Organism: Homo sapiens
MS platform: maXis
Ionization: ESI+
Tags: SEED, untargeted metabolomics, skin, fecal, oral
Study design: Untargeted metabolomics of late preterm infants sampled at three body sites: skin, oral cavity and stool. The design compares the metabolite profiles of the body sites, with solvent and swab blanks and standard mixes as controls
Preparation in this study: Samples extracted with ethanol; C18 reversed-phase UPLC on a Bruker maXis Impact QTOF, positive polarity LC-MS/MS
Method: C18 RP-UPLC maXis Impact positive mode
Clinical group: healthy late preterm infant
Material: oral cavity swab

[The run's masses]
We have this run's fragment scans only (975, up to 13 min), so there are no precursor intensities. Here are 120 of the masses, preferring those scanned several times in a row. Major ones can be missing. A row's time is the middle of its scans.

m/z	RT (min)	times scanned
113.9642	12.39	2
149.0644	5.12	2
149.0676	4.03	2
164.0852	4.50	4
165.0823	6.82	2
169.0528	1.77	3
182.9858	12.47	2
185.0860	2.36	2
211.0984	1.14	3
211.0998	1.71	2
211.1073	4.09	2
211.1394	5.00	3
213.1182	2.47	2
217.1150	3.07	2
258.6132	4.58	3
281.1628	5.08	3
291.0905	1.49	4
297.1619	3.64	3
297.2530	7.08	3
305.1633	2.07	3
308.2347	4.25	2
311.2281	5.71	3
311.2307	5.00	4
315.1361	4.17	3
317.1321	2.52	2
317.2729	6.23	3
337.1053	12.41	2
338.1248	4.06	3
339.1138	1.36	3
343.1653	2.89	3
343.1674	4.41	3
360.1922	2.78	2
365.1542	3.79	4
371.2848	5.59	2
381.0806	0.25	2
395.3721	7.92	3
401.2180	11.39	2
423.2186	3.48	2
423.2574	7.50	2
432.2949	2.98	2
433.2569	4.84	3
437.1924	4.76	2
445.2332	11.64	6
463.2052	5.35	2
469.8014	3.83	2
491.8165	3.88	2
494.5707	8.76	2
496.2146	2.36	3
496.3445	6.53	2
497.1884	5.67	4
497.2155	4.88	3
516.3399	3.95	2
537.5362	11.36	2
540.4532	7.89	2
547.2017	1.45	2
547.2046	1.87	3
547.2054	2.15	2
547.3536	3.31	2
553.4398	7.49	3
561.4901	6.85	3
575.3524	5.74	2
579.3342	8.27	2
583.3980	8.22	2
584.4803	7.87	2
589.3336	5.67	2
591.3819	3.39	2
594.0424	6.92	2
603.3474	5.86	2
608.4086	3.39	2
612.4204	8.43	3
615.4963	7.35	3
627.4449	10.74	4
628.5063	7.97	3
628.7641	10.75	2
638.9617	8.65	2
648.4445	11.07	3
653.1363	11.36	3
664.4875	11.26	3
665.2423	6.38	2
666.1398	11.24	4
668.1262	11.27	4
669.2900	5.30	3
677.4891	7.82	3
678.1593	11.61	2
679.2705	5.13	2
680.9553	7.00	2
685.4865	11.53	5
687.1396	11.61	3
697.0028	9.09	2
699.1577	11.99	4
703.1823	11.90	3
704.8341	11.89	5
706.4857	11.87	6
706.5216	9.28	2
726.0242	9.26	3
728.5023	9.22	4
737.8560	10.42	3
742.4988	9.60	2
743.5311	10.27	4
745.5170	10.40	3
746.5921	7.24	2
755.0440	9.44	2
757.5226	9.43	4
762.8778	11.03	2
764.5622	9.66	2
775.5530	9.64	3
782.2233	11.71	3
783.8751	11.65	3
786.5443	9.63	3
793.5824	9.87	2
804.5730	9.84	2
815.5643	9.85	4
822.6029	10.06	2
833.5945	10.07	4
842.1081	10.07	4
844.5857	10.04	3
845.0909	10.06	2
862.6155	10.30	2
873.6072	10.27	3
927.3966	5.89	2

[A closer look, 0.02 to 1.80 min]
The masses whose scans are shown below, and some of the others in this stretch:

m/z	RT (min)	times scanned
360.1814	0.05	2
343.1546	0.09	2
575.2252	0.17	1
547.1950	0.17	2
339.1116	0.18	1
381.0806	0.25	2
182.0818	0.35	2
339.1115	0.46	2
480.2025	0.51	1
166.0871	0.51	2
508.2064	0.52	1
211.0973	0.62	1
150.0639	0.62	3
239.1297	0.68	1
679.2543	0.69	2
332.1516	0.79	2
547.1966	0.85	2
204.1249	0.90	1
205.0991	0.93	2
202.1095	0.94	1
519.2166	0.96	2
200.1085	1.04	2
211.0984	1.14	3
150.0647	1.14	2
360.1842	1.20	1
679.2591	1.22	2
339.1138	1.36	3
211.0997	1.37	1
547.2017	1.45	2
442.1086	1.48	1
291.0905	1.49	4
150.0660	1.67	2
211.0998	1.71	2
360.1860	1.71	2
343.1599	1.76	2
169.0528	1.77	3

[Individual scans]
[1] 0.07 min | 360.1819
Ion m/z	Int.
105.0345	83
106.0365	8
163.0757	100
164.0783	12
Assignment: [M+NH4]+ of C20H22O5; best candidate, uncertain: Di(propylene glycol) dibenzoate, CC(COCC(C)OC(=O)c1ccccc1)OC(=O)c1ccccc1. (p = 0.63). Likely class: Benzene and substituted derivatives.
Possible structures for C20H22O5 [M+NH4]+ (probability):
  Di(propylene glycol) dibenzoate, CC(COCC(C)OC(=O)c1ccccc1)OC(=O)c1ccccc1, p=0.63
  2-(2-benzoyloxypropoxy)propyl benzoate, CC(COC(=O)c1ccccc1)OCC(C)OC(=O)c1ccccc1, p=0.14
  2-(1-benzoyloxypropan-2-yloxy)propyl benzoate, CC(COC(=O)c1ccccc1)OC(C)COC(=O)c1ccccc1, p=0.06
  3-(3-benzoyloxypropoxy)propyl benzoate, O=C(OCCCOCCCOC(=O)c1ccccc1)c1ccccc1, p=0.04
  something else, p=0.13
Peak formulas, by exact mass:
  163.0757 C10H11O2+
  105.0345 C7H5O+

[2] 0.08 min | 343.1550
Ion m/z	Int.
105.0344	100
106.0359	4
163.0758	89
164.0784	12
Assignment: [M+H]+ of C20H22O5; best candidate, uncertain: Di(propylene glycol) dibenzoate, CC(COCC(C)OC(=O)c1ccccc1)OC(=O)c1ccccc1. (p = 0.61). Likely class: Benzene and substituted derivatives.
Possible structures for C20H22O5 [M+H]+ (probability):
  Di(propylene glycol) dibenzoate, CC(COCC(C)OC(=O)c1ccccc1)OC(=O)c1ccccc1, p=0.61
  2-(2-benzoyloxypropoxy)propyl benzoate, CC(COC(=O)c1ccccc1)OCC(C)OC(=O)c1ccccc1, p=0.11
  3-(3-benzoyloxypropoxy)propyl benzoate, O=C(OCCCOCCCOC(=O)c1ccccc1)c1ccccc1, p=0.10
  2-(1-benzoyloxypropan-2-yloxy)propyl benzoate, CC(COC(=O)c1ccccc1)OC(C)COC(=O)c1ccccc1, p=0.09
  something else, p=0.09
Peak formulas, by exact mass:
  163.0758 C10H11O2+
  105.0344 C7H5O+

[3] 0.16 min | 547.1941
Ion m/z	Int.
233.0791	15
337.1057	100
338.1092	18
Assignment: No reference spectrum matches. Tentative formulas, best first: C26H31N2O11+ 0.09.

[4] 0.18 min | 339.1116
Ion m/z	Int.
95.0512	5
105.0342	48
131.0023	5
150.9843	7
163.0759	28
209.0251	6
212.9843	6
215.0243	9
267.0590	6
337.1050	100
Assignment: [M+Na]+ of C18H18O5; best candidate, uncertain: Diethylene glycol dibenzoate, O=C(OCCOCCOC(=O)c1ccccc1)c1ccccc1. What was isolated is the M+2 isotope of that ion. (p = 0.64)

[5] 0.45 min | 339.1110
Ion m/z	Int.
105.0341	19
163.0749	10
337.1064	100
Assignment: [M+Na]+ of C18H18O5; best candidate, uncertain: Diethylene glycol dibenzoate, O=C(OCCOCCOC(=O)c1ccccc1)c1ccccc1. What was isolated is the M+2 isotope of that ion. (p = 0.68)

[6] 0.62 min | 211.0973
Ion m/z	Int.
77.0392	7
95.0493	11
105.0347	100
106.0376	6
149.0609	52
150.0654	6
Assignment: Likely 2-(2-Hydroxyethoxy)ethyl benzoate, O=C(OCCOCCO)c1ccccc1 (C11H14O4, [M+H]+). (p = 0.75). Likely class: Benzene and substituted derivatives.
Possible structures for C11H14O4 [M+H]+ (probability):
  2-(2-Hydroxyethoxy)ethyl benzoate, O=C(OCCOCCO)c1ccccc1, p=0.75
  something else, p=0.25
Peak formulas, by exact mass:
  149.0609 C9H9O2+
  105.0347 C7H5O+ benzoyl
  95.0493 C6H7O+
  77.0392 C6H5+ phenyl

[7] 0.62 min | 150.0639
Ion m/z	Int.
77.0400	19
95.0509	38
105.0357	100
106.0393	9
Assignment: Ion formula C9H9O2+; adduct and structure open. What was isolated is the M+1 isotope of that ion.

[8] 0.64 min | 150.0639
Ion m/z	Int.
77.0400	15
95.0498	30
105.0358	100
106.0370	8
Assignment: Ion formula C9H9O2+; adduct and structure open. What was isolated is the M+1 isotope of that ion.

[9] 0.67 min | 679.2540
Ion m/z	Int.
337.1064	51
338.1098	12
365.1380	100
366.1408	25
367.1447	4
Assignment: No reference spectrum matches. Tentative formulas, best first: C40H39O10+ 0.17.

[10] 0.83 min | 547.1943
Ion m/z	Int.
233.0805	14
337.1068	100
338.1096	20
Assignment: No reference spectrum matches. Tentative formulas, best first: C29H32NaO9+ 0.20.

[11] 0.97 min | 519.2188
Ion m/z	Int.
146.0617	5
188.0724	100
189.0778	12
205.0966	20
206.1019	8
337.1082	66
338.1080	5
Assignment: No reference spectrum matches. Tentative formulas, best first: C22H35N2O12+ 0.12.

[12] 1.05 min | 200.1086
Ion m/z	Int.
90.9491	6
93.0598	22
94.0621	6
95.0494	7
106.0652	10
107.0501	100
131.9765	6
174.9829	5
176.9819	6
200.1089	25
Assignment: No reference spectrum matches. Tentative formulas, best first: C13H14NO+ 0.43.

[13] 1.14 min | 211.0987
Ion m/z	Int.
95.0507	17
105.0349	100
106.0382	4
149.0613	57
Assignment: Likely 2-(2-Hydroxyethoxy)ethyl benzoate, O=C(OCCOCCO)c1ccccc1 (C11H14O4, [M+H]+). (p = 0.75). Likely class: Benzene and substituted derivatives.
Possible structures for C11H14O4 [M+H]+ (probability):
  2-(2-Hydroxyethoxy)ethyl benzoate, O=C(OCCOCCO)c1ccccc1, p=0.75
  something else, p=0.25
Peak formulas, by exact mass:
  149.0613 C9H9O2+
  105.0349 C7H5O+ benzoyl
  95.0507 C6H7O+

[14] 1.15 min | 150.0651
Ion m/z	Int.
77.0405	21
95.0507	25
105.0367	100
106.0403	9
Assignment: Tentative composition C7H8N3O+. This scan alone may not settle the call. Much of the strong signal is not assigned to this ion.

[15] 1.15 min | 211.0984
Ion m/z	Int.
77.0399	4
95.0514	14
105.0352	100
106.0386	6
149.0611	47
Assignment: Likely 2-(2-Hydroxyethoxy)ethyl benzoate, O=C(OCCOCCO)c1ccccc1 (C11H14O4, [M+H]+). (p = 0.75). Likely class: Benzene and substituted derivatives.
Possible structures for C11H14O4 [M+H]+ (probability):
  2-(2-Hydroxyethoxy)ethyl benzoate, O=C(OCCOCCO)c1ccccc1, p=0.75
  something else, p=0.25
Peak formulas, by exact mass:
  149.0611 C9H9O2+
  105.0352 C7H5O+ benzoyl
  77.0399 C6H5+ phenyl

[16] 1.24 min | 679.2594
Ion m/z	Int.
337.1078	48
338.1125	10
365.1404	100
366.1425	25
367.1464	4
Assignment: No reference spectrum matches. Tentative formulas, best first: C33H43O15+ 0.41; C31H44NaO15+ 0.09.

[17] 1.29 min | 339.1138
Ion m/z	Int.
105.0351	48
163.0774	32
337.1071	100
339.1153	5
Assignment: [M+Na]+ of C18H18O5; best candidate, uncertain: Diethylene glycol dibenzoate, O=C(OCCOCCOC(=O)c1ccccc1)c1ccccc1. What was isolated is the M+2 isotope of that ion. (p = 0.63)

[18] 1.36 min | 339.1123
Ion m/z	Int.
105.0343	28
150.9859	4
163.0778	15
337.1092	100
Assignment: [M+Na]+ of C18H18O5; best candidate, uncertain: Diethylene glycol dibenzoate, O=C(OCCOCCOC(=O)c1ccccc1)c1ccccc1. What was isolated is the M+2 isotope of that ion. (p = 0.67)

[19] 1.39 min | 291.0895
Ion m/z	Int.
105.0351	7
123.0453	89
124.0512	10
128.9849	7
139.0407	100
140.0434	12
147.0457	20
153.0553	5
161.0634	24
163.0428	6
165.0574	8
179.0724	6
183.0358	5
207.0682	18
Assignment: Likely epicatechin, Oc1cc(O)c2c(c1)OC(c1ccc(O)c(O)c1)C(O)C2 (C15H14O6, [M+H]+). (p = 0.82). Likely class: Flavonoids.
Possible structures for C15H14O6 [M+H]+ (probability):
  epicatechin, Oc1cc(O)c2c(c1)OC(c1ccc(O)c(O)c1)C(O)C2, p=0.82
  something else, p=0.18
Peak formulas, by exact mass:
  179.0724 C10H11O3+
  153.0553 C8H9O3+
  147.0457 C9H7O2+
  139.0407 C7H7O3+
  123.0453 C7H7O2+
  105.0351 C7H5O+

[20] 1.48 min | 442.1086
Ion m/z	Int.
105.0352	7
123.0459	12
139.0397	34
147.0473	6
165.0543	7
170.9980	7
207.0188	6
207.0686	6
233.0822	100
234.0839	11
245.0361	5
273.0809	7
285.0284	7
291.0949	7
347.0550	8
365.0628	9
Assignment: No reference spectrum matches. Tentative formulas, best first: C21H20N3O6S+ 0.12.

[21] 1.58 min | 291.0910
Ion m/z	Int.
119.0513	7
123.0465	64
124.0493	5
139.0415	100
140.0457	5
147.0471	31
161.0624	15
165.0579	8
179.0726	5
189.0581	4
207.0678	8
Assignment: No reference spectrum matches. Tentative formulas, best first: C13H15N4O2S+ 0.34.

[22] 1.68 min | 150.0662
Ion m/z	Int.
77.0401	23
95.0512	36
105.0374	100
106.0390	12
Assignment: Likely formula C7H7N3O ([M+H]+, ion C7H8N3O+). Much of the strong signal is not assigned to this ion.

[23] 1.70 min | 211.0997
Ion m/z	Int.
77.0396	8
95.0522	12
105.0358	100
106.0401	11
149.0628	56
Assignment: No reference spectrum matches. Tentative formulas, best first: C8H19O4S+ 0.27.

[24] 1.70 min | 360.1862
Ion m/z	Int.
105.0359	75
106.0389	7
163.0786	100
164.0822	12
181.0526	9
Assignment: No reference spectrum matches. Formula: undetermined.

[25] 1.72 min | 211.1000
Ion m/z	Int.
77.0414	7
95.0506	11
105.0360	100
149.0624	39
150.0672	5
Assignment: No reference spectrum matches. Tentative formulas, best first: C8H19O4S+ 0.34.

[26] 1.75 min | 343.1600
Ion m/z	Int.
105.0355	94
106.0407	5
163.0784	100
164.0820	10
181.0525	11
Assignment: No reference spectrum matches. Tentative formulas, best first: C18H23N4OS+ 0.22.

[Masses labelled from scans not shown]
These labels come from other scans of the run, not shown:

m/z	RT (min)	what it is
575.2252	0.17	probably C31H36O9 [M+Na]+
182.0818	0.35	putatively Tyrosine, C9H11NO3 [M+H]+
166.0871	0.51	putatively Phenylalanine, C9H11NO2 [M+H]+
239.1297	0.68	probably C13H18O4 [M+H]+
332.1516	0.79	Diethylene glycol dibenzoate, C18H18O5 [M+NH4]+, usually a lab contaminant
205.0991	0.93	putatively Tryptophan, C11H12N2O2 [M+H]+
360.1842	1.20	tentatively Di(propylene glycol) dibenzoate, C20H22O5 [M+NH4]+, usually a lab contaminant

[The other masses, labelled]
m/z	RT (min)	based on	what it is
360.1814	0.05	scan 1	tentatively Di(propylene glycol) dibenzoate, C20H22O5 [M+NH4]+, usually a lab contaminant
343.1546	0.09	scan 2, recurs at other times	tentatively Di(propylene glycol) dibenzoate, C20H22O5 [M+H]+, usually a lab contaminant (perhaps background, or a peak's tail)
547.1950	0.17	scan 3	not assigned
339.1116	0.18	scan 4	perhaps an isotope peak of C18H18NaO5+
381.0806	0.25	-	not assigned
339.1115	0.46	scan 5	perhaps an isotope peak of C18H18NaO5+
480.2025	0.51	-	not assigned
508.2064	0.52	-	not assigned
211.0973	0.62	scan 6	likely 2-(2-Hydroxyethoxy)ethyl benzoate, C11H14O4 [M+H]+, usually a lab contaminant
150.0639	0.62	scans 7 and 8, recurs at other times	perhaps an isotope peak of C9H9O2+ (perhaps background, or a peak's tail)
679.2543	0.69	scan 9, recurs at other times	not assigned (perhaps background, or a peak's tail)
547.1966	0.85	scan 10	not assigned
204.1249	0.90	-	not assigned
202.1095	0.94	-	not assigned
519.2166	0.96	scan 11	not assigned
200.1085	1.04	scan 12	not assigned
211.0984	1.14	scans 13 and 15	likely 2-(2-Hydroxyethoxy)ethyl benzoate, C11H14O4 [M+H]+, usually a lab contaminant
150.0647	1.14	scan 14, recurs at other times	tentatively C7H8N3O+ (the spectrum may be mixed) (perhaps background, or a peak's tail)
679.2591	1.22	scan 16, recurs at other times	not assigned (perhaps background, or a peak's tail)
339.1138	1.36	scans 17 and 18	perhaps an isotope peak of C18H18NaO5+
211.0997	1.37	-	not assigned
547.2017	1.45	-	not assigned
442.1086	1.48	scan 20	not assigned
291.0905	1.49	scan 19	likely epicatechin, C15H14O6 [M+H]+
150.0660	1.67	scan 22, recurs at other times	probably C7H7N3O [M+H]+ (the spectrum may be mixed) (perhaps background, or a peak's tail)
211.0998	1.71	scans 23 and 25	not assigned
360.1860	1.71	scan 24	not assigned
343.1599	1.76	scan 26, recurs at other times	not assigned (perhaps background, or a peak's tail)
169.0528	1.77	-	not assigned